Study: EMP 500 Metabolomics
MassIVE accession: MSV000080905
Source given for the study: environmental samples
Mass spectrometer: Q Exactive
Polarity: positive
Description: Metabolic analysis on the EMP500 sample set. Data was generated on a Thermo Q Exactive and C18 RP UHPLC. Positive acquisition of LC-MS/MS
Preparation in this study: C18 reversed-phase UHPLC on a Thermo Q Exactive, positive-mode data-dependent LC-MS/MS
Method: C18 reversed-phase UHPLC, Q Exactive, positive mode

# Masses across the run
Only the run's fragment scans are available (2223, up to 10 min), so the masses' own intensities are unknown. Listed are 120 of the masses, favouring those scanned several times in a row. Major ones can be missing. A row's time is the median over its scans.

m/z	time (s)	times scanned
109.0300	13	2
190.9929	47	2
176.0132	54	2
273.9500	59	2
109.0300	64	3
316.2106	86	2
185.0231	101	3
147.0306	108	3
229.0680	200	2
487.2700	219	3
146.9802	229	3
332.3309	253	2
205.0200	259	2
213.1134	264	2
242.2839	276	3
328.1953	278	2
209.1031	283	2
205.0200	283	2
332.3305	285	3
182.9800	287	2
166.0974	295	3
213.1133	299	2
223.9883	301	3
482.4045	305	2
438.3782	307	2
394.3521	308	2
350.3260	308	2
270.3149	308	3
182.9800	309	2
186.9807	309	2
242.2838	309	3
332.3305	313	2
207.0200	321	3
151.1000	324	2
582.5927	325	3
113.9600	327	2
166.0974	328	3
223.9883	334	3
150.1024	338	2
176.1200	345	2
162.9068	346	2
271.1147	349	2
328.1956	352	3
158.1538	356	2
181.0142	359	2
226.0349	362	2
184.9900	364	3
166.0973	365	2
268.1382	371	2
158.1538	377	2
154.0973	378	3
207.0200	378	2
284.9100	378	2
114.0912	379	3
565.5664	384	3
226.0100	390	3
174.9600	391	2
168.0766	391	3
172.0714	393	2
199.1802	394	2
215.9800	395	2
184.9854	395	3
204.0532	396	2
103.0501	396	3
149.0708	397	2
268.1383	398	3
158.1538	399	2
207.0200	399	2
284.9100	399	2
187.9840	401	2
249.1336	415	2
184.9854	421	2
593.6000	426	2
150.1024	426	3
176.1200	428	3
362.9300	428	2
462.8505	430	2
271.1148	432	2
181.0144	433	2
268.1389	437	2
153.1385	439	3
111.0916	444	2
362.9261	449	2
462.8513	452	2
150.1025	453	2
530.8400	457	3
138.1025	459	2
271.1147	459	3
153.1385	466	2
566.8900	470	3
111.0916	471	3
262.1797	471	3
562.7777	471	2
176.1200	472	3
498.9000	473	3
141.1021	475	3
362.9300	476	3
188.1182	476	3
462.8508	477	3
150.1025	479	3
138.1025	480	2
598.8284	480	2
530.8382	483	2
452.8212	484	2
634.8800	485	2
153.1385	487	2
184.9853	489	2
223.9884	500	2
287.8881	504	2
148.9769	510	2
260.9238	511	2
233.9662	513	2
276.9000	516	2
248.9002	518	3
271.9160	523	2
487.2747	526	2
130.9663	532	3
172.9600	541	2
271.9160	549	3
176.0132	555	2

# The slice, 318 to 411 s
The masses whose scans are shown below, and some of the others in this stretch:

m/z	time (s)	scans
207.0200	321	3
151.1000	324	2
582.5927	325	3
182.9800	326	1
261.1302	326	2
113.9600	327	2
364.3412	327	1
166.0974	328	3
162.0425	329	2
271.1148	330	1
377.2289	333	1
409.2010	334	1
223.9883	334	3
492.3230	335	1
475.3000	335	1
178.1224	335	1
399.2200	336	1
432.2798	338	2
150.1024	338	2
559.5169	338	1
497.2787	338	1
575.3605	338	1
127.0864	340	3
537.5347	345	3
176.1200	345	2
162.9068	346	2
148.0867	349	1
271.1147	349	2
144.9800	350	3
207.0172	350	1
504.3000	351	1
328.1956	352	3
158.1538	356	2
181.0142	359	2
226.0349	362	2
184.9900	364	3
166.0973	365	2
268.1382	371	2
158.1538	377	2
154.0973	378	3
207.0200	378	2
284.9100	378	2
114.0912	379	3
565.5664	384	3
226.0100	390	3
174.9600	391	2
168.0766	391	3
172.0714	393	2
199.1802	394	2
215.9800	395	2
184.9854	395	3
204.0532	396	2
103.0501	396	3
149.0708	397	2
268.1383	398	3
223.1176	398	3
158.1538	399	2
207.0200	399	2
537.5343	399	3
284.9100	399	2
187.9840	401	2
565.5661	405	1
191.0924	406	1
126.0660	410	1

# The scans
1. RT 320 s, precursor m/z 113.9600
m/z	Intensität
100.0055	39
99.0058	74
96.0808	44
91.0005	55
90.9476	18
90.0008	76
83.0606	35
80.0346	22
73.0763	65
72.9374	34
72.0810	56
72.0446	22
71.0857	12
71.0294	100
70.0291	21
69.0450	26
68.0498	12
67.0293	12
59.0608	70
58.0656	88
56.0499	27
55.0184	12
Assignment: Not annotated.

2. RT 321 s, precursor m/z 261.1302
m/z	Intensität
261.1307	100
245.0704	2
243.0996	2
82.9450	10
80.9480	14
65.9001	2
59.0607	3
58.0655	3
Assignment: Ion formula C10H22NaO6+; adduct and structure open. Another ion of the same compound would help confirm this.

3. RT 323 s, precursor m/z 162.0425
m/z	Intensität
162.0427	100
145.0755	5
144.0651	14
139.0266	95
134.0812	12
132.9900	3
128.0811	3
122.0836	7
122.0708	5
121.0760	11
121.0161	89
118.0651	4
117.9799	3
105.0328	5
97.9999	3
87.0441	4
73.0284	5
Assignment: Probably not a sample metabolite as such: calcium adduct ion, CaC2H10N4O2+.

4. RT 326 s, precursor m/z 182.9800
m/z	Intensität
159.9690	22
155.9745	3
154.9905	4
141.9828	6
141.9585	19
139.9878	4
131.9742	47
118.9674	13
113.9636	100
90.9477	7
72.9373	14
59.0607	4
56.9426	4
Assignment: Likely inorganic or metal-containing ion.

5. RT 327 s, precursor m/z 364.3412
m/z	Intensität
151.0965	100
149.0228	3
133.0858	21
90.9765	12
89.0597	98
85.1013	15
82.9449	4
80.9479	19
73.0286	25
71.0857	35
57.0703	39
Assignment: [M+NH4]+ of C20H42O4; probably 2-[2-(2-tetradecoxyethoxy)ethoxy]ethanol, CCCCCCCCCCCCCCOCCOCCOCCO or a near isomer. Class: Organooxygen compounds.
Peak formulas, by exact mass:
- 57.0703 C4H9+
- 71.0857 C5H11+
- 73.0286 C3H5O2+
- 85.1013 C6H13+
- 151.0965 C6H15O4+

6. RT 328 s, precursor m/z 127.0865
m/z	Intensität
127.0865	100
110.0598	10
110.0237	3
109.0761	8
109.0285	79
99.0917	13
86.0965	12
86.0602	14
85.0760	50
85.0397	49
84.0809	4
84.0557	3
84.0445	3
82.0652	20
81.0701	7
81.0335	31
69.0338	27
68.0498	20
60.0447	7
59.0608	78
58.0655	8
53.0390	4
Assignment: Ion C6H11N2O+, likely [M+H]+ of C6H10N2O; structure open.
Ranked candidates for C6H10N2O [M+H]+:
- 2,4-dimethyl-4,5-dihydro-1H-pyrimidin-6-one, CC1=NC(C)CC(=O)N1: 0.51
- 2,5-dimethyl-4,5-dihydro-1H-pyrimidin-6-one, CC1=NCC(C)C(=O)N1: 0.12
- 2-methyl-1,4,5,6-tetrahydro-1,3-diazepin-7-one, CC1=NCCCC(=O)N1: 0.05
- none of these: 0.32
Peak formulas, by exact mass:
- 53.0390 C4H5+
- 58.0655 C3H8N+
- 59.0608 C2H7N2+
- 60.0447 C2H6NO+
- 68.0498 C4H6N+
- 69.0338 C4H5O+
- 81.0335 C5H5O+
- 82.0652 C5H8N+
- 84.0445 C4H6NO+
- 84.0809 C5H10N+
- 85.0397 C3H5N2O+
- 85.0760 C4H9N2+
- 86.0602 C4H8NO+
- 99.0917 C5H11N2+
- 109.0761 C6H9N2+
- 110.0598 C6H8NO+
- 127.0865 C6H11N2O+ (precursor)

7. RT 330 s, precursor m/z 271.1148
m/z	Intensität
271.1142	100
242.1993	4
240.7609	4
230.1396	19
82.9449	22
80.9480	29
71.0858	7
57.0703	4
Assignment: Likely inorganic or metal-containing ion. This scan alone may not settle the call.

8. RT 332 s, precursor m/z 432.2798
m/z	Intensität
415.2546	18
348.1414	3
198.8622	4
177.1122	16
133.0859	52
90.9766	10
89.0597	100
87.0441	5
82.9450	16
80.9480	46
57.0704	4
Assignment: [M+NH4]+ of C18H38O10, probably Nonaethylene glycol, OCCOCCOCCOCCOCCOCCOCCOCCOCCO. Class: Organooxygen compounds.
Ranked candidates for C18H38O10 [M+NH4]+:
- Nonaethylene glycol, OCCOCCOCCOCCOCCOCCOCCOCCOCCO: 0.84
- none of these: 0.16
Peak formulas, by exact mass:
- 87.0441 C4H7O2+
- 89.0597 C4H9O2+ (piece *CCOCCO)
- 133.0859 C6H13O3+ (piece *CCOCCOCCO)
- 177.1122 C8H17O4+ (piece *CCOCCOCCOCCO)
- 415.2546 C18H39O10+

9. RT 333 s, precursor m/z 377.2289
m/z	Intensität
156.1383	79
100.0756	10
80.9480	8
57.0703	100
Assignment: Ion formula probably C20H34NaO5+. Another ion of the same compound would help confirm this.
Peak formulas, by exact mass:
- 57.0703 C4H9+

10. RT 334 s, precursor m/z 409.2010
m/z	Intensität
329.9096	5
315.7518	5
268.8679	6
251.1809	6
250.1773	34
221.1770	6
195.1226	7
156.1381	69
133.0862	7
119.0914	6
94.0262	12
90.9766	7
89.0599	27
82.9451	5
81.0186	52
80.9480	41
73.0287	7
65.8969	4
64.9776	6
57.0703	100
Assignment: [M+H]+ of C18H36N2O2S3; best candidate, uncertain: S-(dibutylcarbamoyldisulfanyl) N,N-dibutylcarbamothioate, CCCCN(CCCC)C(=O)SSSC(=O)N(CCCC)CCCC. This scan alone may not settle the call.
Ranked candidates for C18H36N2O2S3 [M+H]+:
- S-(dibutylcarbamoyldisulfanyl) N,N-dibutylcarbamothioate, CCCCN(CCCC)C(=O)SSSC(=O)N(CCCC)CCCC: 0.60
- none of these: 0.40
Peak formulas, by exact mass:
- 57.0703 C4H9+
- 73.0287 C3H5O2+
- 156.1381 C9H18NO+

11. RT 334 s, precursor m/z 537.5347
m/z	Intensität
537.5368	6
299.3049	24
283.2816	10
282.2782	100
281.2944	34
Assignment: Tentatively N-[2-(hexadecanoylamino)ethyl]hexadecanamide, CCCCCCCCCCCCCCCC(=O)NCCNC(=O)CCCCCCCCCCCCCCC or a related isomer (C34H68N2O2, [M+H]+). Class: Fatty Acyls.
Peak formulas, by exact mass:
- 281.2944 C18H37N2+
- 282.2782 C18H36NO+
- 299.3049 C18H39N2O+
- 537.5368 C34H69N2O2+ (precursor)

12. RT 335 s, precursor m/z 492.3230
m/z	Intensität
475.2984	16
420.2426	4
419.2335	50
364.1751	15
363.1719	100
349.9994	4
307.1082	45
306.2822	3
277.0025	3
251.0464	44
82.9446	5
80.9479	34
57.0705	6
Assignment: [M+NH4]+ of C28H43O4P; best candidate, uncertain: bis(2,4-ditert-butylphenyl) hydrogen phosphate, CC(C)(C)c1ccc(OP(=O)(O)Oc2ccc(C(C)(C)C)cc2C(C)(C)C)c(C(C)(C)C)c1. Class: Organic phosphoric acids and derivatives.
Ranked candidates for C28H43O4P [M+NH4]+:
- bis(2,4-ditert-butylphenyl) hydrogen phosphate, CC(C)(C)c1ccc(OP(=O)(O)Oc2ccc(C(C)(C)C)cc2C(C)(C)C)c(C(C)(C)C)c1: 0.63
- bis(2,6-ditert-butylphenyl) hydrogen phosphate, CC(C)(C)c1cccc(C(C)(C)C)c1OP(=O)(O)Oc1c(C(C)(C)C)cccc1C(C)(C)C: 0.04
- bis(3,5-ditert-butylphenyl) hydrogen phosphate, CC(C)(C)c1cc(OP(=O)(O)Oc2cc(C(C)(C)C)cc(C(C)(C)C)c2)cc(C(C)(C)C)c1: 0.03
- none of these: 0.30
Peak formulas, by exact mass:
- 57.0705 C4H9+
- 251.0464 C12H12O4P+
- 307.1082 C16H20O4P+
- 363.1719 C20H28O4P+
- 419.2335 C24H36O4P+
- 475.2984 C28H44O4P+

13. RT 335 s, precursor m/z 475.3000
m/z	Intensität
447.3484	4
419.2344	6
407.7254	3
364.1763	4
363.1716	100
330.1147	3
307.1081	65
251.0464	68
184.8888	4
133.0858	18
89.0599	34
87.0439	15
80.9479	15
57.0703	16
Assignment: Elutes with scan 12, and the two masses fit one molecule, C28H43O4P, as [M+NH4]+ there and [M+H]+ here. So this ion is probably C28H44O4P+.
Peak formulas, by exact mass:
- 57.0703 C4H9+
- 251.0464 C12H12O4P+
- 307.1081 C16H20O4P+
- 363.1716 C20H28O4P+
- 419.2344 C24H36O4P+

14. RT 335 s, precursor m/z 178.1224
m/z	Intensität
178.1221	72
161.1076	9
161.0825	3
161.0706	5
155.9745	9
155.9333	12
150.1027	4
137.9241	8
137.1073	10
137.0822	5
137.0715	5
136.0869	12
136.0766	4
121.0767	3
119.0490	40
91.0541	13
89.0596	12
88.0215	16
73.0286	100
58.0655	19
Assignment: Ion formula C11H16NO+; adduct and structure open.

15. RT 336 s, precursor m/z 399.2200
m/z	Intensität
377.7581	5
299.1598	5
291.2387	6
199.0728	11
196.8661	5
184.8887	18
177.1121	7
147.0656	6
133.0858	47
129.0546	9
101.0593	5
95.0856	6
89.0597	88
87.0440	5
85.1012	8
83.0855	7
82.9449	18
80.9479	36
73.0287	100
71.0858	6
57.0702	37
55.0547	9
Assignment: Ion C17H35O10+, likely [M+H]+ of C17H34O10; structure open. This scan alone may not settle the call.
Ranked candidates for C17H34O10 [M+H]+:
- O=COCCOCCOCCOCCOCCOCCOCCOCCO (in silico): 0.12
- O=C(O)CCOCCOCCOCCOCCOCCOCCOCCO: 0.11
- none of these: 0.77
Peak formulas, by exact mass:
- 55.0547 C4H7+
- 57.0702 C4H9+
- 71.0858 C5H11+
- 73.0287 C3H5O2+
- 83.0855 C6H11+
- 85.1012 C6H13+
- 87.0440 C4H7O2+
- 89.0597 C4H9O2+
- 95.0856 C7H11+
- 101.0593 C5H9O2+
- 129.0546 C6H9O3+
- 133.0858 C6H13O3+
- 147.0656 C6H11O4+
- 177.1121 C8H17O4+

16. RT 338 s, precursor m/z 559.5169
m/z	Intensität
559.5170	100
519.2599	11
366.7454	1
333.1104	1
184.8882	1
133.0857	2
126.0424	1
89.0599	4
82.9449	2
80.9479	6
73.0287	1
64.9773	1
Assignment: Ion formula C34H68N2NaO2+; adduct and structure open. Another ion of the same compound would help confirm this.

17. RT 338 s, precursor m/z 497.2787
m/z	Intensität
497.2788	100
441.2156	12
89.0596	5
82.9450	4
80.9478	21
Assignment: Appears at about the same time as scan 12, and the two masses fit one molecule, C28H43O4P, as [M+NH4]+ there and [M+Na]+ here. From this scan alone: Ion formula probably C24H41N4O5S+. This scan alone may not settle the call.

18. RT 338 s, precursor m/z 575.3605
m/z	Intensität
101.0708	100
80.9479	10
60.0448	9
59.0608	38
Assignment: By mass alone: 101.0708 C4H9N2O+, 60.0448 C2H6NO+, 59.0608 C2H7N2+.

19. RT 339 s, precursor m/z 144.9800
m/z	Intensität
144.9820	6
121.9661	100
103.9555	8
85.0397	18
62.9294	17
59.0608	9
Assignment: Likely inorganic or metal-containing ion. This scan alone may not settle the call.

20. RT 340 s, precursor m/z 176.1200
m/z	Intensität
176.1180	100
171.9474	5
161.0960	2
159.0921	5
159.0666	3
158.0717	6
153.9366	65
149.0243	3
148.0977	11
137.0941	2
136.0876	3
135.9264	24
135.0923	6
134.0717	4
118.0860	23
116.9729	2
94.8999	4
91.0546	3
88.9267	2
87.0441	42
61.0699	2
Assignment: No confident match or formula.

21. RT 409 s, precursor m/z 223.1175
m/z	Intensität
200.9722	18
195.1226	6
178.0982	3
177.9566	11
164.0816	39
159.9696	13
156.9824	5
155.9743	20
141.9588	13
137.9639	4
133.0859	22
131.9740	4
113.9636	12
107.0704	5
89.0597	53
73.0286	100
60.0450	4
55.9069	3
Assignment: [M+H]+ of C9H18O6; best candidate, uncertain: 2-[2-[2-(2-hydroxyethoxy)ethoxy]ethoxy]ethyl formate, O=COCCOCCOCCOCCO. Class: Carboxylic acids and derivatives.
Ranked candidates for C9H18O6 [M+H]+:
- 2-[2-[2-(2-hydroxyethoxy)ethoxy]ethoxy]ethyl formate, O=COCCOCCOCCOCCO: 0.63
- none of these: 0.37
Peak formulas, by exact mass:
- 73.0286 C3H5O2+
- 89.0597 C4H9O2+
- 107.0704 C4H11O3+
- 133.0859 C6H13O3+
- 195.1226 C8H19O5+

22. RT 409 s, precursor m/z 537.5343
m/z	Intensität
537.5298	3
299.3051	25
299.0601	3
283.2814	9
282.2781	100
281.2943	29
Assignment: Tentatively N-[2-(hexadecanoylamino)ethyl]hexadecanamide, CCCCCCCCCCCCCCCC(=O)NCCNC(=O)CCCCCCCCCCCCCCC or a related isomer (C34H68N2O2, [M+H]+). Class: Fatty Acyls.
Peak formulas, by exact mass:
- 281.2943 C18H37N2+
- 282.2781 C18H36NO+
- 299.3051 C18H39N2O+
- 537.5298 C34H69N2O2+ (precursor)

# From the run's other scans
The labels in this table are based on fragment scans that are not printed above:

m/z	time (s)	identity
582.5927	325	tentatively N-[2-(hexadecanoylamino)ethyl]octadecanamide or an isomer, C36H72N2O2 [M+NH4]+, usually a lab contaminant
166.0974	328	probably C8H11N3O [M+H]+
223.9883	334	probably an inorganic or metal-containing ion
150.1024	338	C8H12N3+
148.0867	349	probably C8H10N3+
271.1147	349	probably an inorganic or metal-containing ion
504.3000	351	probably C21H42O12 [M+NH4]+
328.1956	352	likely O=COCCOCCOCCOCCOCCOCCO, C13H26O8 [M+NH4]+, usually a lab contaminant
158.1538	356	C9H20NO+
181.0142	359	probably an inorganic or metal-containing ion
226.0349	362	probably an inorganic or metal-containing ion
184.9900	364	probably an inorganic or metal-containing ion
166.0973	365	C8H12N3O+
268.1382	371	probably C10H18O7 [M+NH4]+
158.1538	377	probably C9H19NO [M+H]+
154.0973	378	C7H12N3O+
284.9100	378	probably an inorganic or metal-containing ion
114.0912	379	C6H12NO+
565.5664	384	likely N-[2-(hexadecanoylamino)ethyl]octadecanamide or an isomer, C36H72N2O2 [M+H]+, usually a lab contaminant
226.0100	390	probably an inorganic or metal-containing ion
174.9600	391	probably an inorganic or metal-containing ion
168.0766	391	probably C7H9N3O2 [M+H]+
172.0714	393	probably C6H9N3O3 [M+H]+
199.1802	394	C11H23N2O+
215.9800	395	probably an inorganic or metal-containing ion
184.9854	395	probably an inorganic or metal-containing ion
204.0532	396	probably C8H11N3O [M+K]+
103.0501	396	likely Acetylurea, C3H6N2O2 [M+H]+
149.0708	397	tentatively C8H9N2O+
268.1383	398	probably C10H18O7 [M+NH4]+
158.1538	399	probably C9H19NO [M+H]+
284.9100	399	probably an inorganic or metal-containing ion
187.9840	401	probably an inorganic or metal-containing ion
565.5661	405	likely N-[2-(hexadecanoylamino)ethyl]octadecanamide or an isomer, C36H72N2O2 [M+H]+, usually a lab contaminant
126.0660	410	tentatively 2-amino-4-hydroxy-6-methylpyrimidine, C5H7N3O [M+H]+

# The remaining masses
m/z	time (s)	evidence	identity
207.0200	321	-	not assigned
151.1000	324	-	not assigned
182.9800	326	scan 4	probably an inorganic or metal-containing ion
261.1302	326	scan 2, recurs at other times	probably C10H22NaO6+ (perhaps background, or a peak's tail)
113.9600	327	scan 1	not assigned
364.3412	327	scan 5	likely 2-[2-(2-tetradecoxyethoxy)ethoxy]ethanol or an isomer, C20H42O4 [M+NH4]+, usually a lab contaminant
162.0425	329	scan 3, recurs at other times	probably a calcium adduct ion (perhaps background, or a peak's tail)
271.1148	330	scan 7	probably an inorganic or metal-containing ion
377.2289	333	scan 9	tentatively C20H34NaO5+
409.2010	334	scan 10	tentatively S-(dibutylcarbamoyldisulfanyl) N,N-dibutylcarbamothioate, C18H36N2O2S3 [M+H]+, usually a lab contaminant
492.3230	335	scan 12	tentatively bis(2,4-ditert-butylphenyl) hydrogen phosphate, C28H43O4P [M+NH4]+, usually a lab contaminant
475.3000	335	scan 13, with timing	probably [M+H]+ of the molecule that gives 492.3230 (C28H43O4P), usually a lab contaminant
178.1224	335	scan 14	probably C11H16NO+
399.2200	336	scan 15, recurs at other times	probably C17H34O10 [M+H]+ (perhaps background, or a peak's tail)
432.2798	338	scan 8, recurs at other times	likely Nonaethylene glycol, C18H38O10 [M+NH4]+, usually a lab contaminant (perhaps background, or a peak's tail)
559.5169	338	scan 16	probably C34H68N2NaO2+
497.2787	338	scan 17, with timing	tentatively C24H41N4O5S+, though it may just be [M+Na]+ of the molecule that gives 492.3230 (C28H43O4P), usually a lab contaminant
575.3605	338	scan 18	not assigned
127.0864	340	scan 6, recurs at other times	probably C6H10N2O [M+H]+ (perhaps background, or a peak's tail)
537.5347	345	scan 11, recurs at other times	tentatively N-[2-(hexadecanoylamino)ethyl]hexadecanamide or an isomer, C34H68N2O2 [M+H]+, usually a lab contaminant (perhaps background, or a peak's tail)
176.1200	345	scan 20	not assigned
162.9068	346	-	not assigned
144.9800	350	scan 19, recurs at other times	probably an inorganic or metal-containing ion (perhaps background, or a peak's tail)
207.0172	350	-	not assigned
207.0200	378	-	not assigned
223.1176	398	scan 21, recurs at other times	tentatively 2-[2-[2-(2-hydroxyethoxy)ethoxy]ethoxy]ethyl formate, C9H18O6 [M+H]+, usually a lab contaminant (perhaps background, or a peak's tail)
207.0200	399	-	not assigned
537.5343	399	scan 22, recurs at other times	tentatively N-[2-(hexadecanoylamino)ethyl]hexadecanamide or an isomer, C34H68N2O2 [M+H]+, usually a lab contaminant (perhaps background, or a peak's tail)
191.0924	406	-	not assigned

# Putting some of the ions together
- At 335 s, 2 masses probably come from one molecule, tentatively bis(2,4-ditert-butylphenyl) hydrogen phosphate (C28H43O4P), usually a lab contaminant: 492.3230 [M+NH4]+ and 475.3000 [M+H]+.